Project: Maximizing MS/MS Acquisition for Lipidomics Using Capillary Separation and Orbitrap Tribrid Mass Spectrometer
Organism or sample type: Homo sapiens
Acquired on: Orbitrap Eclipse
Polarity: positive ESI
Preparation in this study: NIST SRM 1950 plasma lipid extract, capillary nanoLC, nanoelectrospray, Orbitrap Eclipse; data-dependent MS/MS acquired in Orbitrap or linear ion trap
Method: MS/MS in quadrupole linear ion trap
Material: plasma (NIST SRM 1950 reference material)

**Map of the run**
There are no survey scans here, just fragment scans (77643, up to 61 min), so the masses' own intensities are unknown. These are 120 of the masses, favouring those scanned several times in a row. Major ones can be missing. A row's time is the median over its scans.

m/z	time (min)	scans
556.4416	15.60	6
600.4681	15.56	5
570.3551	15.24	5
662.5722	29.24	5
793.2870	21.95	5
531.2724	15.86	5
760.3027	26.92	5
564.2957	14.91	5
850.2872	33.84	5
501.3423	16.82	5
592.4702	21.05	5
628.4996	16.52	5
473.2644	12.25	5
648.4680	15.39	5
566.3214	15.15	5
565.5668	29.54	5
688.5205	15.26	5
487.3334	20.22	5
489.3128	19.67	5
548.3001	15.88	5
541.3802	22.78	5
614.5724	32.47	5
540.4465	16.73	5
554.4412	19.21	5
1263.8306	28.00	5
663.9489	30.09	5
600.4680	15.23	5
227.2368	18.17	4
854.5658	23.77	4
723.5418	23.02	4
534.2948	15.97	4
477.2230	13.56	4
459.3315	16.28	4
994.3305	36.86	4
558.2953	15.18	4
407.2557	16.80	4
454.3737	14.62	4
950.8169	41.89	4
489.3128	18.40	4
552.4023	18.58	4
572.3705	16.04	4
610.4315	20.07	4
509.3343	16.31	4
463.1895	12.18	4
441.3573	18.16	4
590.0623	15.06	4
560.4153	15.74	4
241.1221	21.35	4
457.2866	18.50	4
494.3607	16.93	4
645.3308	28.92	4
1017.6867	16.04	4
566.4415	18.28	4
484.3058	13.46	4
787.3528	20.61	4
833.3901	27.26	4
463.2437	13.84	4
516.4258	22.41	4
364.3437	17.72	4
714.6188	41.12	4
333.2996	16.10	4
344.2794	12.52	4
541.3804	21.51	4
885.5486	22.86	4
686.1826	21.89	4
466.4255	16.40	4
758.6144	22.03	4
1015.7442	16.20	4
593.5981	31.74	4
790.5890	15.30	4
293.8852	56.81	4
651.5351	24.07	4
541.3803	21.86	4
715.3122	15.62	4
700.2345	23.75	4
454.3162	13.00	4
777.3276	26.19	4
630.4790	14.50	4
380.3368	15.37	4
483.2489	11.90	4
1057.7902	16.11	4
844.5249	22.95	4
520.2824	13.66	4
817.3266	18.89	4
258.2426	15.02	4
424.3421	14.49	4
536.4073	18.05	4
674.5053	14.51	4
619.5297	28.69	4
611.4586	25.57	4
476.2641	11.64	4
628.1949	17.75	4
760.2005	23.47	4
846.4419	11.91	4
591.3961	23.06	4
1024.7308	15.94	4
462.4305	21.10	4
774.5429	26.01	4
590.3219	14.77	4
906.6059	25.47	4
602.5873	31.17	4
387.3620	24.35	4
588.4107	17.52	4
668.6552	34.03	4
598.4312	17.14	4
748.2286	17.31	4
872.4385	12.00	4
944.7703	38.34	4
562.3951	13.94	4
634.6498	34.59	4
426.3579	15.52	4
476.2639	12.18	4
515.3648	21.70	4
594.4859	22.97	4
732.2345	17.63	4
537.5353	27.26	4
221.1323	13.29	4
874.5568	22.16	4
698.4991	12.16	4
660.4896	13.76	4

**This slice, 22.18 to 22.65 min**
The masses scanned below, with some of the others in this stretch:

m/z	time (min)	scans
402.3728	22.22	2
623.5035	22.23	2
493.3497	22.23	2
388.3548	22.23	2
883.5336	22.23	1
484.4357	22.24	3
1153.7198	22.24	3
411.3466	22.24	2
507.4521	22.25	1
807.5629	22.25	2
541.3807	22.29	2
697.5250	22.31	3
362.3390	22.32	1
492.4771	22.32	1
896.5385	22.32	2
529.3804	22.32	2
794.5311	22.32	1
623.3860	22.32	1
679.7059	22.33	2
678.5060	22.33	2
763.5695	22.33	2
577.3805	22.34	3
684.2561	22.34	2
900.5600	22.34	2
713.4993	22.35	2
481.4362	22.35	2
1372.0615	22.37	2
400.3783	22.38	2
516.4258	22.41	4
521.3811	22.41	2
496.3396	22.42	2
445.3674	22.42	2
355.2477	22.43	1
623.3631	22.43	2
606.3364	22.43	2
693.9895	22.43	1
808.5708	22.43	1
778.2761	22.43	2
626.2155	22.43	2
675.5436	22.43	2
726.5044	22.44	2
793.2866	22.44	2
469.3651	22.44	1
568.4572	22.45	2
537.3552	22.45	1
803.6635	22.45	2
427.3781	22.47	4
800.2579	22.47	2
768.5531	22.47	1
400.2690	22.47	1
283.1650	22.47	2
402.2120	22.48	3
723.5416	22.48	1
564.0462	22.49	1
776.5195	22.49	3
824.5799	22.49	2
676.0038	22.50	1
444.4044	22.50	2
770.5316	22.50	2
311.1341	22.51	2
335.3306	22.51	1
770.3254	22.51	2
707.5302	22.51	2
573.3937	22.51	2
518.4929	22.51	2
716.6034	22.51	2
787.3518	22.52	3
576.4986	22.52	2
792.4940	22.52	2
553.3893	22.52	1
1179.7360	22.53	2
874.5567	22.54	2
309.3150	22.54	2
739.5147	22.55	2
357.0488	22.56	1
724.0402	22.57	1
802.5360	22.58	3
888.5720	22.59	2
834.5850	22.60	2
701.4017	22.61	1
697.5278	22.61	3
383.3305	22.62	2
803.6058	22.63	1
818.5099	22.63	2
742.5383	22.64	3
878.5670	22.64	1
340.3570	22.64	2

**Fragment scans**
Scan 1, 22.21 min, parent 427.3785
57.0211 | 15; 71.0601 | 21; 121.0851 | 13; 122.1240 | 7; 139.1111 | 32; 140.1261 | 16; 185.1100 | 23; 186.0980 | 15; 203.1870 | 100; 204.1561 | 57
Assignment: Peaks explained: 139.1111 C9H15O+, 121.0851 C5H13O3+. Best ion formula, uncertain: C26H51O4+. Some main peaks are unassigned, so the spectrum may be mixed.

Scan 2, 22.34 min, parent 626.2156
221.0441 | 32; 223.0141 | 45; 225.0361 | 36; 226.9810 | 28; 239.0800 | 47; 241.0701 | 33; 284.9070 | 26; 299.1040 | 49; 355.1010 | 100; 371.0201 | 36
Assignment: Likely siloxane background ion. A better scan would help confirm this. (p = 0.93)

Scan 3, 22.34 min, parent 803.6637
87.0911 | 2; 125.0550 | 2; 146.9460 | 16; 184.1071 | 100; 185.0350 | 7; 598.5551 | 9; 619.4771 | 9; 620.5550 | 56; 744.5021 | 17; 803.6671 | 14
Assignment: Best ion formula, uncertain: C45H92N2O7P+. A better scan would help confirm this. Some main peaks are unassigned, so the spectrum may be mixed.

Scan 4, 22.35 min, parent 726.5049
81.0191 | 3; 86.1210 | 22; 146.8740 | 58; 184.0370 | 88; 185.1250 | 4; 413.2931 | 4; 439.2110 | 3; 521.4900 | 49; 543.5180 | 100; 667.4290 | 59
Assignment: Best ion formula, uncertain: C38H74NNaO8P+. A better scan would help confirm this. (p = 0.85)

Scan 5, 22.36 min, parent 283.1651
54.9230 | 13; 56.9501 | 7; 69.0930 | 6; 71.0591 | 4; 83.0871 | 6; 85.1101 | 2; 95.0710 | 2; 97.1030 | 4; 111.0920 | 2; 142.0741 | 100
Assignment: Best ion formula, uncertain: C14H23N2O4+. A better scan would help confirm this. (p = 0.73).
Ranked candidates for C7H11NO2 [2M+H]+:
- 1-morpholin-4-ylprop-2-en-1-one, C=CC(=O)N1CCOCC1 0.24
- other 0.76

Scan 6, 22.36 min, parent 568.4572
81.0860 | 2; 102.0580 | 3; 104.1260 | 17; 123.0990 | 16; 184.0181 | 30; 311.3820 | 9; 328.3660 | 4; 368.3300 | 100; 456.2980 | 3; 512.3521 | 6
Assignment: Best ion formula, uncertain: C33H62NO6+. A better scan would help confirm this.

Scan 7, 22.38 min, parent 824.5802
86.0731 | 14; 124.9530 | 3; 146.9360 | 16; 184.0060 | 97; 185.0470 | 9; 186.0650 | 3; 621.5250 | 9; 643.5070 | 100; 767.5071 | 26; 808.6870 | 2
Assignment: Likely the lipid PC 38:5;O (C46H82NO9P, [M+H]+). A better scan would help confirm this. (p = 0.76)

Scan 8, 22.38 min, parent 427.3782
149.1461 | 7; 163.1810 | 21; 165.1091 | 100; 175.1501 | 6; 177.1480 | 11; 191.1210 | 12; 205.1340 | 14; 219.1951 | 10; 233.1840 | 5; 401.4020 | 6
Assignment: The ion is C26H51O4+. A better scan would help confirm this. Some main peaks are unassigned, so the spectrum may be mixed.

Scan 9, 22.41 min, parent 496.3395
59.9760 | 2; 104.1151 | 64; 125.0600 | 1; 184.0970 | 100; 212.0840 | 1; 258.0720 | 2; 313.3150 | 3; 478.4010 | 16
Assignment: Best ion formula, uncertain: C24H51NO7P+. (p = 0.65)

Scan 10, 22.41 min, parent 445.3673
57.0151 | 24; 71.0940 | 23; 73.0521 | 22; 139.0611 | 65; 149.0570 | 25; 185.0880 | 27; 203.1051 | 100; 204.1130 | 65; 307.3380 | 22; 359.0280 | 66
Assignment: Best ion formula, uncertain: C29H49O3+. Some main peaks are unassigned, so the spectrum may be mixed.

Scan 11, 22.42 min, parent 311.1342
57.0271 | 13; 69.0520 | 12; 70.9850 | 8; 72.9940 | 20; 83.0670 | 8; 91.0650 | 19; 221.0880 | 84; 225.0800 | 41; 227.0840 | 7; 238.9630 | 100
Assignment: Likely siloxane background ion. A better scan would help confirm this. (p = 0.93)

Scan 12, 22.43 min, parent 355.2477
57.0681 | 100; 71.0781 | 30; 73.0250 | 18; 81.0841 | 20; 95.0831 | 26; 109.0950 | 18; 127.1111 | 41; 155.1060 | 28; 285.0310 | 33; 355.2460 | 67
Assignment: Unassigned.

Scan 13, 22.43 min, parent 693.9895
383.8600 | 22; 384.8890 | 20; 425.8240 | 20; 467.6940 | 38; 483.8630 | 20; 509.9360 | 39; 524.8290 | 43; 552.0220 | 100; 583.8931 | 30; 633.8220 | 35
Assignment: Likely inorganic or metal-containing ion. (p = 0.65)

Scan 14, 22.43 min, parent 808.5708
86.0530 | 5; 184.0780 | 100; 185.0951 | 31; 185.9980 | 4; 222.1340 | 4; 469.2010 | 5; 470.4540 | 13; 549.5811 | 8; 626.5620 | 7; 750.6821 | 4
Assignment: Likely formula C42H82NO11P ([M+H]+, ion C42H83NO11P+). Some main peaks are unassigned, so the spectrum may be mixed.

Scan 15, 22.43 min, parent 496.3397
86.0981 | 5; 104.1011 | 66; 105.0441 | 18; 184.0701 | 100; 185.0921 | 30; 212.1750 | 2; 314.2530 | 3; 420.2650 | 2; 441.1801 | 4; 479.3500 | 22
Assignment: The ion is C24H51NO7P+.

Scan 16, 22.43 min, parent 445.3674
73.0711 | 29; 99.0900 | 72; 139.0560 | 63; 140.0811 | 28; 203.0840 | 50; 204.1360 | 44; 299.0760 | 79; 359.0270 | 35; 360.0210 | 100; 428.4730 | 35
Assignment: Likely siloxane background ion. A better scan would help confirm this. (p = 0.93)

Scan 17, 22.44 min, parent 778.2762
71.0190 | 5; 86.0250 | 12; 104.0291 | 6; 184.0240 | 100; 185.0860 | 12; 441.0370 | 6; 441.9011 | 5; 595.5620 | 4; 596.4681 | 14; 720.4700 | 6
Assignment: Best ion formula, uncertain: C33H48NO20+. (p = 0.59)

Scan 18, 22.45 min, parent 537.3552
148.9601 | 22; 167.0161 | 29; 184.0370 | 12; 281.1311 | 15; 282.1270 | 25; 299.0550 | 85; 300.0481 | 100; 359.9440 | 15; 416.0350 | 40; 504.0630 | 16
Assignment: Best ion formula, uncertain: C29H54KO6+. Another ion of the same compound would help confirm this. Some main peaks are unassigned, so the spectrum may be mixed.

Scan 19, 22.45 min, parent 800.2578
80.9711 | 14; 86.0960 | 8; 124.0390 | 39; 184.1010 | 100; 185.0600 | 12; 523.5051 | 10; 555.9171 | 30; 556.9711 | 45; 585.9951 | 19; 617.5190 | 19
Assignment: Not annotated.

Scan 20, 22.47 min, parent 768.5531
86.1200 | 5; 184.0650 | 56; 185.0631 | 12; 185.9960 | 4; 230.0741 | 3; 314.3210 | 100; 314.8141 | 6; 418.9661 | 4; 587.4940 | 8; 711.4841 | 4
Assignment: Best ion formula, uncertain: C43H79NO8P+.

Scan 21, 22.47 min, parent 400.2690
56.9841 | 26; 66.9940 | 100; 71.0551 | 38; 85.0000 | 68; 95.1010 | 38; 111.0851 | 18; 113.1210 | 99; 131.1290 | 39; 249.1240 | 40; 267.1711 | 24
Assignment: No annotation.

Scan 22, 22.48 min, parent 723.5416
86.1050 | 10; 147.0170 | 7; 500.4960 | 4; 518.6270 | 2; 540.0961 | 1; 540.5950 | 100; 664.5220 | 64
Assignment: The ion is C39H77N2NaO6P+. A better scan would help confirm this.

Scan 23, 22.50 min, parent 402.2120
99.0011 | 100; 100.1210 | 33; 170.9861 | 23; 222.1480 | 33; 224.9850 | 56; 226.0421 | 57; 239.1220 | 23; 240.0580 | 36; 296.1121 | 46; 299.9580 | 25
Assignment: Likely siloxane background ion. A better scan would help confirm this. (p = 0.93)

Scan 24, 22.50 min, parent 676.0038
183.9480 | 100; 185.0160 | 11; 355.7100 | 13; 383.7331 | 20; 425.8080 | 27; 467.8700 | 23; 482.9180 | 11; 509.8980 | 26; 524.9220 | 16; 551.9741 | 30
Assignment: Likely inorganic or metal-containing ion. (p = 0.65)

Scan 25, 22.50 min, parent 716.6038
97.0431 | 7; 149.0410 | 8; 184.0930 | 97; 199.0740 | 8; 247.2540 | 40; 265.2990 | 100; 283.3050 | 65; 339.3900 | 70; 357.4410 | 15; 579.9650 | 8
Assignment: Unknown.

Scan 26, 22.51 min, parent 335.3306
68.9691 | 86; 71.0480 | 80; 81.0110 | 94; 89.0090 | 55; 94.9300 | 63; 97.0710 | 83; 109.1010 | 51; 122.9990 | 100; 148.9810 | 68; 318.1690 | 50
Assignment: Best ion formula, uncertain: C23H43O+. A better scan would help confirm this. Some main peaks are unassigned, so the spectrum may be mixed.

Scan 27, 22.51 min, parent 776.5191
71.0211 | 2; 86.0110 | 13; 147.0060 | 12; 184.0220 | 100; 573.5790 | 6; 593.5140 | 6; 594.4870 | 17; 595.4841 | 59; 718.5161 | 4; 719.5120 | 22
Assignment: Likely the lipid PC 34:4 (C42H76NO8P, [M+Na]+). A better scan would help confirm this. (p = 0.75)

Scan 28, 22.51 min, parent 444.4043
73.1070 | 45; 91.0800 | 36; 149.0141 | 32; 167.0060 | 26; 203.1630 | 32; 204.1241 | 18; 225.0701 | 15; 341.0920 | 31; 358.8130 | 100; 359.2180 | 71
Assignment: Best ion formula, uncertain: C26H54NO4+. Some main peaks are unassigned, so the spectrum may be mixed.

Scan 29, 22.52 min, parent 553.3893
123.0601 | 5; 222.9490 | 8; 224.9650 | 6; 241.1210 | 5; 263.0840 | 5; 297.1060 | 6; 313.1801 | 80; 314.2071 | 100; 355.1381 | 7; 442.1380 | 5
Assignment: Best ion formula, uncertain: C35H53O5+. (p = 0.54)

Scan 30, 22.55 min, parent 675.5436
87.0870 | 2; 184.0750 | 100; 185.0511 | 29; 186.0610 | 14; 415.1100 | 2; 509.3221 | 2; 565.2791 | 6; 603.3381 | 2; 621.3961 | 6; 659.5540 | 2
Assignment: Lipid SM 32:1;O2 (C37H75N2O6P, [M+H]+); chains and positions are not fixed. (p = 1.00)

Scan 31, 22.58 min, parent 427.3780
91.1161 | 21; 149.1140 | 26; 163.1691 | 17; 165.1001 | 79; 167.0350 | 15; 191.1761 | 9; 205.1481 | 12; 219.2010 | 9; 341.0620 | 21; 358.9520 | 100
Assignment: The ion is C26H51O4+. A better scan would help confirm this. Some main peaks are unassigned, so the spectrum may be mixed.

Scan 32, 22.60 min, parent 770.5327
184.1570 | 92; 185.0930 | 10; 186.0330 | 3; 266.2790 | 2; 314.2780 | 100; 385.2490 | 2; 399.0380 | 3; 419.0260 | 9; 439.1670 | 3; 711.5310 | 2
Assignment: Best ion formula, uncertain: C40H78NNaO9P+. Another ion of the same compound would help confirm this. Some main peaks are unassigned, so the spectrum may be mixed.

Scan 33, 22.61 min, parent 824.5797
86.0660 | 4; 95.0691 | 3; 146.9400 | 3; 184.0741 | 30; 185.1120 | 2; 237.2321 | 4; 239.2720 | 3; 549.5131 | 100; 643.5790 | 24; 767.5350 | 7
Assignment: Likely the lipid PC 38:5;O (C46H82NO9P, [M+H]+). (p = 0.74)

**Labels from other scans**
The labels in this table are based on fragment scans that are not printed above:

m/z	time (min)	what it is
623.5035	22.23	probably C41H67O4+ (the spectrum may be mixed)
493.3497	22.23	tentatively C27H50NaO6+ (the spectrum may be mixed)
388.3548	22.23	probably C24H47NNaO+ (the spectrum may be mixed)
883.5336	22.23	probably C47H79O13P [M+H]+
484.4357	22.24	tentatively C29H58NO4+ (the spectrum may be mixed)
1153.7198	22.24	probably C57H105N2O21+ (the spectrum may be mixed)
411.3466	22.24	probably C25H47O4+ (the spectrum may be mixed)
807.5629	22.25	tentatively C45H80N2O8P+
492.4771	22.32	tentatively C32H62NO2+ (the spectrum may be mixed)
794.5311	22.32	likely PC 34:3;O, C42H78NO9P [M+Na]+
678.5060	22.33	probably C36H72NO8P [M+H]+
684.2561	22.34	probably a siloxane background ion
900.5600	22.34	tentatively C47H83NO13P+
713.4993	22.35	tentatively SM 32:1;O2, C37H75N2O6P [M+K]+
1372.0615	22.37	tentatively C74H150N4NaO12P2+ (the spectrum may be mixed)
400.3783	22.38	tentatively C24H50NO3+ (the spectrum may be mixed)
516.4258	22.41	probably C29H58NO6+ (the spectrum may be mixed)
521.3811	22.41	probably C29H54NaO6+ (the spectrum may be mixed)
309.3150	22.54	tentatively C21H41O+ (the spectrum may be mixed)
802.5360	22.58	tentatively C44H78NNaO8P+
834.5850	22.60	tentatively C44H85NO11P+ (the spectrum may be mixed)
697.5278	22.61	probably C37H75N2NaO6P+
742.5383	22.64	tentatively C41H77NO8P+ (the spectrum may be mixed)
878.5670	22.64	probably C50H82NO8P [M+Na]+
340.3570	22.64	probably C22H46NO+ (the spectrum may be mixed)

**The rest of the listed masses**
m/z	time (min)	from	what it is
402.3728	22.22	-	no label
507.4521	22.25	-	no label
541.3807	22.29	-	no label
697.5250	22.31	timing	probably [M+Na]+ of the molecule that gives 713.4993 (tentatively SM 32:1;O2)
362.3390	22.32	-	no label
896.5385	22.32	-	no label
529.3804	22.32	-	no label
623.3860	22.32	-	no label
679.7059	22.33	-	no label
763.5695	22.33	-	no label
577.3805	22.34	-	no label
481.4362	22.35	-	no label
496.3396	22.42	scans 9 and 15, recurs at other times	tentatively C24H51NO7P+ (perhaps background, or a peak's tail)
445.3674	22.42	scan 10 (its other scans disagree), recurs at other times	tentatively C29H49O3+ (the spectrum may be mixed) (perhaps background, or a peak's tail)
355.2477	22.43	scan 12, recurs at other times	no label (perhaps background, or a peak's tail)
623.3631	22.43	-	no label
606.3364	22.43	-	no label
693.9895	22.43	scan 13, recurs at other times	probably an inorganic or metal-containing ion (perhaps background, or a peak's tail)
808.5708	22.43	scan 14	probably C42H82NO11P [M+H]+ (the spectrum may be mixed)
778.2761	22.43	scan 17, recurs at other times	tentatively C33H48NO20+ (perhaps background, or a peak's tail)
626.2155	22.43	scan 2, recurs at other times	probably a siloxane background ion (perhaps background, or a peak's tail)
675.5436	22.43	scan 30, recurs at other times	SM 32:1;O2, C37H75N2O6P [M+H]+ (perhaps background, or a peak's tail)
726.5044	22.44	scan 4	tentatively C38H74NNaO8P+
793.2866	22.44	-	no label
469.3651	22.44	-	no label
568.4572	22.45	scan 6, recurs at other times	tentatively C33H62NO6+ (perhaps background, or a peak's tail)
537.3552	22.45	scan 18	tentatively C29H54KO6+ (the spectrum may be mixed)
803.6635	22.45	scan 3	tentatively C45H92N2O7P+ (the spectrum may be mixed)
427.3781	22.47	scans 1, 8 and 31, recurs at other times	tentatively C26H51O4+ (the spectrum may be mixed) (perhaps background, or a peak's tail)
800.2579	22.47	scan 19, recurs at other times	no label (perhaps background, or a peak's tail)
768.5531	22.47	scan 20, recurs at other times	tentatively C43H79NO8P+ (perhaps background, or a peak's tail)
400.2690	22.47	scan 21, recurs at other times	no label (perhaps background, or a peak's tail)
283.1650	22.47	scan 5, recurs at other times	tentatively C14H23N2O4+ (perhaps background, or a peak's tail)
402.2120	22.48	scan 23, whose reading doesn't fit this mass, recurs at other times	no label (perhaps background, or a peak's tail)
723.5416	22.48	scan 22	probably C39H77N2NaO6P+
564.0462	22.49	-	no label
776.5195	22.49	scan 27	likely PC 34:4, C42H76NO8P [M+Na]+
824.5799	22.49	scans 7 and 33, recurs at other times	likely PC 38:5;O, C46H82NO9P [M+H]+ (perhaps background, or a peak's tail)
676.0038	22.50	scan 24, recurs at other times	probably an inorganic or metal-containing ion (perhaps background, or a peak's tail)
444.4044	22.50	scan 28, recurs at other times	tentatively C26H54NO4+ (the spectrum may be mixed) (perhaps background, or a peak's tail)
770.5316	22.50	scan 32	tentatively C40H78NNaO9P+ (the spectrum may be mixed)
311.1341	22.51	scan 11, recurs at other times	probably a siloxane background ion (perhaps background, or a peak's tail)
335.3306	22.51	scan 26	tentatively C23H43O+ (the spectrum may be mixed)
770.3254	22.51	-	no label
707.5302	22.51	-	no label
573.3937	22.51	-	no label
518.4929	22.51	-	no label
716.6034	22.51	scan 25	no label
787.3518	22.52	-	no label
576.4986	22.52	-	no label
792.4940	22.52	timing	probably [M+K]+ of the molecule that gives 776.5195 (likely PC 34:4)
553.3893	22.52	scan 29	tentatively C35H53O5+
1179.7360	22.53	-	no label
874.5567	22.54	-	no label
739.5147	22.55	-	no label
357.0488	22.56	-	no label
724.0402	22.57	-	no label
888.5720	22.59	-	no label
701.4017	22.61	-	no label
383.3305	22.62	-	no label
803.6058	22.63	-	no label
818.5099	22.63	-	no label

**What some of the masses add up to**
- At 22.35 min, 2 masses probably come from one molecule, tentatively SM 32:1;O2 (C37H75N2O6P): 713.4993 [M+K]+ and 697.5250 [M+Na]+.
- At 22.49 min, 2 masses probably come from one molecule, likely PC 34:4 (C42H76NO8P): 776.5195 [M+Na]+ and 792.4940 [M+K]+.